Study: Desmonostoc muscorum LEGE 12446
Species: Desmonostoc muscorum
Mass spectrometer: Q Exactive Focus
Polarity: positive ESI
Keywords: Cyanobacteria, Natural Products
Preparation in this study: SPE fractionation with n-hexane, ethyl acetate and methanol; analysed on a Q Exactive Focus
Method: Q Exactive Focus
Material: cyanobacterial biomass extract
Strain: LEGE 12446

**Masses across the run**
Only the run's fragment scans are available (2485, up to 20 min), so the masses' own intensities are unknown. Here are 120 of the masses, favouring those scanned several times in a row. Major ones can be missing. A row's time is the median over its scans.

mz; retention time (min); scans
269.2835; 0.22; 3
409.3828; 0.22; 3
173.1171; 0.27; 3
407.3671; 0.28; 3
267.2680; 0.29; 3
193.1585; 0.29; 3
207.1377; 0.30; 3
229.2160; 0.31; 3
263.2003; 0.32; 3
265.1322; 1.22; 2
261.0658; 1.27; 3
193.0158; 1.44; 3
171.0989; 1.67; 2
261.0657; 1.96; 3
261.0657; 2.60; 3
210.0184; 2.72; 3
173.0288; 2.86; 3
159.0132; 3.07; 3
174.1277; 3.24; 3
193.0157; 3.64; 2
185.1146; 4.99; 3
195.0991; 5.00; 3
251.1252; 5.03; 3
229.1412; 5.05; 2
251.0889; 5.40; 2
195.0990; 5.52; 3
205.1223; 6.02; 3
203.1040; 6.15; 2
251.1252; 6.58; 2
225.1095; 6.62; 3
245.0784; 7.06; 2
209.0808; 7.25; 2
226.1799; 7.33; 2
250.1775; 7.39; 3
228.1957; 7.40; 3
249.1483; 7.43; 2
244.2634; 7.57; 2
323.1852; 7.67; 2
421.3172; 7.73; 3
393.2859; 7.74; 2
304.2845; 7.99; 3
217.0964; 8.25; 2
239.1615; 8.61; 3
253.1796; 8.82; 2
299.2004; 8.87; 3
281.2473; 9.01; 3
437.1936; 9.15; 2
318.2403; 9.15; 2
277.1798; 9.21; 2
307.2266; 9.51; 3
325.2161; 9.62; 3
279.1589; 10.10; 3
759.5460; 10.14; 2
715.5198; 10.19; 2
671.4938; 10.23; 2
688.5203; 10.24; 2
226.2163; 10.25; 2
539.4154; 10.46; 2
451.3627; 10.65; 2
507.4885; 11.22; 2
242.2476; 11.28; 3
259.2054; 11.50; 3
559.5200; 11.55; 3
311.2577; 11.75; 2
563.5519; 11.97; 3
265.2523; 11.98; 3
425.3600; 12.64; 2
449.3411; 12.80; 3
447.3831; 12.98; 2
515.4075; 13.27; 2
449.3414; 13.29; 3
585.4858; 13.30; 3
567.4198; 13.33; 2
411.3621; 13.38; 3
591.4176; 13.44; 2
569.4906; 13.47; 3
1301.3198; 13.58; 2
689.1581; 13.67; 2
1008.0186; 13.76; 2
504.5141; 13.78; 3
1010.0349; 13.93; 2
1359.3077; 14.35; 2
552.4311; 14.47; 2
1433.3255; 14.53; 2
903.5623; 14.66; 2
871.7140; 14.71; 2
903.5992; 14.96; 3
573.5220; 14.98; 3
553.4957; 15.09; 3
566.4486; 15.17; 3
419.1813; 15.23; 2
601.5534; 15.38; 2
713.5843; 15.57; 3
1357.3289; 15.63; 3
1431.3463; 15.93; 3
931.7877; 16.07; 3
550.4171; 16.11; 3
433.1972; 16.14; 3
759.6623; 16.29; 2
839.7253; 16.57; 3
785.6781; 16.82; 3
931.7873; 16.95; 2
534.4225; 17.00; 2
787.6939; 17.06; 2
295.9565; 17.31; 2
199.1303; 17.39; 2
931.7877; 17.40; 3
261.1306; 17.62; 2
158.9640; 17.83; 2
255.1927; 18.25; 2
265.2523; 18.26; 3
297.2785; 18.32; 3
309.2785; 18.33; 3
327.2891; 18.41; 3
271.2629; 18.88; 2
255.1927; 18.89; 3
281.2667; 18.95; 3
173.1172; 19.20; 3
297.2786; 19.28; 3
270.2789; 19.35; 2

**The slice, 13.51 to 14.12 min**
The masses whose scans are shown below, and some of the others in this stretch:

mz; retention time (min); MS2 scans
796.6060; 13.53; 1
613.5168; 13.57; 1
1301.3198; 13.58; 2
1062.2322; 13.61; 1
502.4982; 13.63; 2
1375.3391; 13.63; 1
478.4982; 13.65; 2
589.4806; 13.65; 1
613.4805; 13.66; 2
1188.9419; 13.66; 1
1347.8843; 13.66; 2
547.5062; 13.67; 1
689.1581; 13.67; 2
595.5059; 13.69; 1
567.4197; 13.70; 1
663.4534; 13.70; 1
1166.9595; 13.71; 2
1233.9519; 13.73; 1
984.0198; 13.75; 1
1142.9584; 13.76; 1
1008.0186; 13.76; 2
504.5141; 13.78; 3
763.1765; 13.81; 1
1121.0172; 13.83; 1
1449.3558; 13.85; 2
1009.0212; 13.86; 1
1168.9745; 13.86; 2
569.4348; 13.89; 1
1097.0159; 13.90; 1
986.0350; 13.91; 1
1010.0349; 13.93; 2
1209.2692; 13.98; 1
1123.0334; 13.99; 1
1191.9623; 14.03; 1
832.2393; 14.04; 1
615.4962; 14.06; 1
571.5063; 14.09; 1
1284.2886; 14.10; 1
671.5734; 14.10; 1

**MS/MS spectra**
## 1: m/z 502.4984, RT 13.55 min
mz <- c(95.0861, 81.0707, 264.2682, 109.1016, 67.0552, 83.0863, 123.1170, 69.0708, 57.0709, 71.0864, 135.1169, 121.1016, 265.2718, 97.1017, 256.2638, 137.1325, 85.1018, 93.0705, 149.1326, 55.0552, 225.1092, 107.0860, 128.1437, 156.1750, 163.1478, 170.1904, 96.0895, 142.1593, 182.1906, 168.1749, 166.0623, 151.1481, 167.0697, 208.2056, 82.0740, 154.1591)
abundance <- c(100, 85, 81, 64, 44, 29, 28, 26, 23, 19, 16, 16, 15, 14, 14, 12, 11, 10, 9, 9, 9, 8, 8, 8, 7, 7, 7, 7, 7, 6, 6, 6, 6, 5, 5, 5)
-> Best ion formula, uncertain: C34H64NO+. (p = 0.56).
Assigned peaks: 182.1906 C12H24N+; 170.1904 C11H24N+; 168.1749 C11H22N+; 156.1750 C10H22N+; 154.1591 C10H20N+; 151.1481 C11H19+; 149.1326 C11H17+; 142.1593 C9H20N+; 137.1325 C10H17+; 135.1169 C10H15+; 128.1437 C8H18N+; 123.1170 C9H15+; 121.1016 C9H13+; 109.1016 C8H13+; 107.0860 C8H11+; 97.1017 C7H13+; 95.0861 C7H11+; 93.0705 C7H9+; 85.1018 C6H13+; 83.0863 C6H11+; 81.0707 C6H9+; 71.0864 C5H11+; 69.0708 C5H9+; 67.0552 C5H7+; 57.0709 C4H9+; 55.0552 C4H7+

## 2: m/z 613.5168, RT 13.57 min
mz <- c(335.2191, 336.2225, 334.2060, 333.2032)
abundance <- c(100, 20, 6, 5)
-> Candidate ion formulas, none certain: C35H69N2O6+ 0.10.

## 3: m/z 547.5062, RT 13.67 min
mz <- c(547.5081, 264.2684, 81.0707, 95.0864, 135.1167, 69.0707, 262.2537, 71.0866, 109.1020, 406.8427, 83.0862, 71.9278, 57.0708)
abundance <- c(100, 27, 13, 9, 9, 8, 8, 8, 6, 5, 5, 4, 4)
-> Low-mass fragments fit 109.1020 C8H13+, 95.0864 C7H11+, 83.0862 C6H11+, 81.0707 C6H9+, 69.0707 C5H9+, 57.0708 C4H9+.

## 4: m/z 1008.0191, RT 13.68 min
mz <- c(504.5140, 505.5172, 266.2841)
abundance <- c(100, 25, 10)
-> Best ion formula, uncertain: C68H131N2O2+. This ion alone may not settle the call.

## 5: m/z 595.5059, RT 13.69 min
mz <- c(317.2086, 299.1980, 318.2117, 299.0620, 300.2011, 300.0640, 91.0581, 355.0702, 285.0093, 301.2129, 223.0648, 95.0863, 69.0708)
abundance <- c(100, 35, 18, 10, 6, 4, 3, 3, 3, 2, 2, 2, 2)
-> Candidate ion formulas, none certain: C35H67N2O5+ 0.09.

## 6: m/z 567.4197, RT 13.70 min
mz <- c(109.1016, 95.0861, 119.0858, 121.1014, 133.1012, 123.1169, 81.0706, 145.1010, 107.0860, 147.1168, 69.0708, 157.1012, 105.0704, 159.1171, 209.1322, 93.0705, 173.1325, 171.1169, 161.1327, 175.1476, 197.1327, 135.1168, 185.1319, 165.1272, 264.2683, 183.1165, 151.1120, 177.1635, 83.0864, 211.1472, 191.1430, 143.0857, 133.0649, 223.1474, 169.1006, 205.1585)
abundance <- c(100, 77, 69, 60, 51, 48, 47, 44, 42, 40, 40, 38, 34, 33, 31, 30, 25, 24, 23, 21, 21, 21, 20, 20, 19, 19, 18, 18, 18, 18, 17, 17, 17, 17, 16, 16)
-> Ion formula C40H55O2+; adduct and structure open. (p = 1.00). Likely class: Prenol lipids.
Assigned peaks: 197.1327 C15H17+; 173.1325 C13H17+; 171.1169 C13H15+; 161.1327 C12H17+; 159.1171 C12H15+; 157.1012 C12H13+; 151.1120 C10H15O+; 147.1168 C11H15+; 145.1010 C11H13+; 143.0857 C11H11+; 135.1168 C10H15+; 133.1012 C10H13+; 133.0649 C9H9O+; 123.1169 C9H15+; 121.1014 C9H13+; 119.0858 C9H11+; 109.1016 C8H13+; 107.0860 C8H11+; 105.0704 C8H9+; 95.0861 C7H11+; 93.0705 C7H9+; 83.0864 C6H11+; 81.0706 C6H9+; 69.0708 C5H9+

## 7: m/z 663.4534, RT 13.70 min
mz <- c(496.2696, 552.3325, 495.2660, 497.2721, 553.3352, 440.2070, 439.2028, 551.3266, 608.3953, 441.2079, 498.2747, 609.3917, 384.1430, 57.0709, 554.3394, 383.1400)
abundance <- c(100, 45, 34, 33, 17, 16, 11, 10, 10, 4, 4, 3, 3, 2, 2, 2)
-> Best ion formula, uncertain: C42H64O4P+.

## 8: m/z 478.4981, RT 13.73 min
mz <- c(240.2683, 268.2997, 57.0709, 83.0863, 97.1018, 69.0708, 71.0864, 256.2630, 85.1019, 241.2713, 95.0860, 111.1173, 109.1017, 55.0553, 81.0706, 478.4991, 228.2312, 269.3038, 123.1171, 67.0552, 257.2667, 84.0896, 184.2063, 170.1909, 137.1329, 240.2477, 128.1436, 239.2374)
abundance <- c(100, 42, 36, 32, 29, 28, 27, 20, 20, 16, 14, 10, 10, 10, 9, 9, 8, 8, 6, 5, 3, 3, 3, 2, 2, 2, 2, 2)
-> Ion formula C32H64NO+; adduct and structure open. (p = 0.99).
Assigned peaks: 478.4991 C32H64NO+ (precursor); 123.1171 C9H15+; 111.1173 C8H15+; 109.1017 C8H13+; 97.1018 C7H13+; 95.0860 C7H11+; 85.1019 C6H13+; 83.0863 C6H11+; 81.0706 C6H9+; 71.0864 C5H11+; 69.0708 C5H9+; 67.0552 C5H7+; 57.0709 C4H9+; 55.0553 C4H7+

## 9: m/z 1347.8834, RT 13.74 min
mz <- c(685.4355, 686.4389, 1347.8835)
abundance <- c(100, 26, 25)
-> Best ion formula, uncertain: C84H126NaO8P2+. This ion alone may not settle the call. Much of the strong signal is not assigned to this ion.

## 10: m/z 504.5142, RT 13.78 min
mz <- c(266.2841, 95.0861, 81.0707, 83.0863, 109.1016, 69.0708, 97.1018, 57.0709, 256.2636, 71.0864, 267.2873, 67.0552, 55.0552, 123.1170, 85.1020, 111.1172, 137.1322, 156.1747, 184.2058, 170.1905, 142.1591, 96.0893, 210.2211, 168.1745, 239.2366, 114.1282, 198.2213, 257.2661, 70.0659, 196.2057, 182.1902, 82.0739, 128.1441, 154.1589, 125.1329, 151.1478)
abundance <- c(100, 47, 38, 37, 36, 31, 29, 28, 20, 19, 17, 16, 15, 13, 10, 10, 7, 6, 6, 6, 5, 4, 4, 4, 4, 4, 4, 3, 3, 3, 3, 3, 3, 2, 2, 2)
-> Ion formula C34H66NO+; adduct and structure open. (p = 0.98).
Assigned peaks: 170.1905 C11H24N+; 156.1747 C10H22N+; 142.1591 C9H20N+; 123.1170 C9H15+; 111.1172 C8H15+; 109.1016 C8H13+; 97.1018 C7H13+; 95.0861 C7H11+; 85.1020 C6H13+; 83.0863 C6H11+; 81.0707 C6H9+; 71.0864 C5H11+; 69.0708 C5H9+; 67.0552 C5H7+; 57.0709 C4H9+; 55.0552 C4H7+

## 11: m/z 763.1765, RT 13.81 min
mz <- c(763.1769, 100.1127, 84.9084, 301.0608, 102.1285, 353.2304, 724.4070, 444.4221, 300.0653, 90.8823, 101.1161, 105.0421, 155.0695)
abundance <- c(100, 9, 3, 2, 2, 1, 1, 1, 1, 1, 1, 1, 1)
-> Low-mass fragments fit 102.1285 C6H16N+, 100.1127 C6H14N+.

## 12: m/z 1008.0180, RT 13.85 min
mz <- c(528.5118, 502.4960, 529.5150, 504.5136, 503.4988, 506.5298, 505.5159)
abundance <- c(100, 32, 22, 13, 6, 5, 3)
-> Best ion formula, uncertain: C68H131N2O2+. This ion alone may not settle the call. Much of the strong signal is not assigned to this ion.

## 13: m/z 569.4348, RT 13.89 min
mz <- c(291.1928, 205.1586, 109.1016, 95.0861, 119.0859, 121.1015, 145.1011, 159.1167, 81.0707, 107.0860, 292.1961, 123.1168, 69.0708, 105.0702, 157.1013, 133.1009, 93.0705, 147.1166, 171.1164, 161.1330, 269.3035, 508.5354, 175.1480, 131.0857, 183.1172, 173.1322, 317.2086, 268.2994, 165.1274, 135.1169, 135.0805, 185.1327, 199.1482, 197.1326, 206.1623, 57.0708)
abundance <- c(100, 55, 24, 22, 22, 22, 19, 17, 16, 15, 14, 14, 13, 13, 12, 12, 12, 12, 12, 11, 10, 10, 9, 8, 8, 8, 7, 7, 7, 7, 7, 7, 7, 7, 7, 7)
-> Low-mass fragments fit 161.1330 C12H17+, 131.0857 C10H11+, 121.1015 C9H13+, 119.0859 C9H11+, 109.1016 C8H13+, 107.0860 C8H11+, 105.0702 C8H9+, 95.0861 C7H11+, 93.0705 C7H9+, 81.0707 C6H9+, 69.0708 C5H9+.

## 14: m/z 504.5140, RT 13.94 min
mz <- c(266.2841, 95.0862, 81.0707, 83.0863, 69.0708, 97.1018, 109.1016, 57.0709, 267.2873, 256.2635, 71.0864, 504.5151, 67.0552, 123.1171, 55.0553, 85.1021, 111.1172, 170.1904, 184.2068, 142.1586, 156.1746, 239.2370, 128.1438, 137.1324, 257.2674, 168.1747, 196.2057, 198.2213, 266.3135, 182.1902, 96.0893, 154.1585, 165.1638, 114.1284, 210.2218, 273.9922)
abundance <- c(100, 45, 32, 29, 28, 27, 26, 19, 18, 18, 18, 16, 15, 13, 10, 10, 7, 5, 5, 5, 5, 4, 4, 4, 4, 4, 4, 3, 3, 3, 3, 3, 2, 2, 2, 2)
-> Ion formula C34H66NO+; adduct and structure open. (p = 0.98).
Assigned peaks: 504.5151 C34H66NO+ (precursor); 184.2068 C12H26N+; 170.1904 C11H24N+; 156.1746 C10H22N+; 123.1171 C9H15+; 111.1172 C8H15+; 109.1016 C8H13+; 97.1018 C7H13+; 95.0862 C7H11+; 85.1021 C6H13+; 83.0863 C6H11+; 81.0707 C6H9+; 71.0864 C5H11+; 69.0708 C5H9+; 67.0552 C5H7+; 57.0709 C4H9+; 55.0553 C4H7+

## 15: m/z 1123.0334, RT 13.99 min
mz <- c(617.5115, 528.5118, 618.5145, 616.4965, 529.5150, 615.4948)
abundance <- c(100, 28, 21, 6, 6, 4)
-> Best ion formula, uncertain: C73H136NO6+. Much of the strong signal is not assigned to this ion.

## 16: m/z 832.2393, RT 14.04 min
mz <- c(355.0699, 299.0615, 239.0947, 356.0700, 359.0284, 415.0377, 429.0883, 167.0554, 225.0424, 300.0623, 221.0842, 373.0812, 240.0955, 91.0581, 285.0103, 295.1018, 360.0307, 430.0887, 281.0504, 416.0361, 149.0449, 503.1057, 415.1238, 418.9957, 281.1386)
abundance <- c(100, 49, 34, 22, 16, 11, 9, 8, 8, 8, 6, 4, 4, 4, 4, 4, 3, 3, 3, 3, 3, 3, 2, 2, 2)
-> Likely siloxane background ion. (p = 0.95)

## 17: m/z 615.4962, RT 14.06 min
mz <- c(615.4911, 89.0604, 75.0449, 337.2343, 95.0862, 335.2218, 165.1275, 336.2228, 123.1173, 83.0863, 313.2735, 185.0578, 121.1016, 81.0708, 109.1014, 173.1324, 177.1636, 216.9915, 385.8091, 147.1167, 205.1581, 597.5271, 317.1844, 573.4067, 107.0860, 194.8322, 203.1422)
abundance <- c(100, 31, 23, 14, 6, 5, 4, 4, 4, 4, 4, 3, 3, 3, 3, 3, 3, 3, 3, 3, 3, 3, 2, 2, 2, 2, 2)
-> Low-mass fragments fit 123.1173 C9H15+, 121.1016 C9H13+, 109.1014 C8H13+, 107.0860 C8H11+, 95.0862 C7H11+, 89.0604 C4H9O2+, 83.0863 C6H11+, 81.0708 C6H9+, 75.0449 C3H7O2+. Possible markers: 89.0604 (polyethylene glycol unit).

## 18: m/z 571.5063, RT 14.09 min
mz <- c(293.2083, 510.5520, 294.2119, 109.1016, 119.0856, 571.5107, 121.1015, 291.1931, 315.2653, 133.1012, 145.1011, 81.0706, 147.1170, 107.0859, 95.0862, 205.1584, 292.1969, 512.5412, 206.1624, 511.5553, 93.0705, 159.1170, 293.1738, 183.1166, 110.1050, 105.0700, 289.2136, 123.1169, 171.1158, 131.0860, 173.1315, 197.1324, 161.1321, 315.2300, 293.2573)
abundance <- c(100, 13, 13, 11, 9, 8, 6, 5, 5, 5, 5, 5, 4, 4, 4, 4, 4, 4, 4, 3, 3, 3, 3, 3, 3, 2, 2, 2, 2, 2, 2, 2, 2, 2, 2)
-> Low-mass fragments fit 121.1015 C9H13+, 119.0856 C9H11+, 109.1016 C8H13+.

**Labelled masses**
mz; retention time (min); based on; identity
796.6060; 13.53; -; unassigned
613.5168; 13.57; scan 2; unassigned
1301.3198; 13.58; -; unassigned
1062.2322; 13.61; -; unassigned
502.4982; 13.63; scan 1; tentatively C34H64NO+
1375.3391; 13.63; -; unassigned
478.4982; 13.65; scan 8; C32H64NO+
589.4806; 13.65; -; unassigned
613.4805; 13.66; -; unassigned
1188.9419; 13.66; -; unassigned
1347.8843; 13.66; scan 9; tentatively C84H126NaO8P2+ (the spectrum may be mixed)
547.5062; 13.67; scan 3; unassigned
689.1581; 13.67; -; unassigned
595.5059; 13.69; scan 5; unassigned
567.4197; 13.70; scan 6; C40H55O2+
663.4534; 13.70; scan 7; tentatively C42H64O4P+
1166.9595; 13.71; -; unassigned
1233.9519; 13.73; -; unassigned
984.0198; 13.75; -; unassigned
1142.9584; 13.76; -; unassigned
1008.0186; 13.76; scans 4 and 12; tentatively C68H131N2O2+
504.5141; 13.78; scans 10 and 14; C34H66NO+
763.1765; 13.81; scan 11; unassigned
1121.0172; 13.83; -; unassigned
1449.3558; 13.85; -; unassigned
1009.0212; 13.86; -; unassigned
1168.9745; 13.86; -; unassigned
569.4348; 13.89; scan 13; unassigned
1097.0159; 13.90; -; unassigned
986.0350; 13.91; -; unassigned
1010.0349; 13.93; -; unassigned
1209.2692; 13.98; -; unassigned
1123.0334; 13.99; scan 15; tentatively C73H136NO6+ (the spectrum may be mixed)
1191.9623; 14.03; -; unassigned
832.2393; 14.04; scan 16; probably a siloxane background ion
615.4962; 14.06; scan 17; unassigned
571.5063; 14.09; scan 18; unassigned
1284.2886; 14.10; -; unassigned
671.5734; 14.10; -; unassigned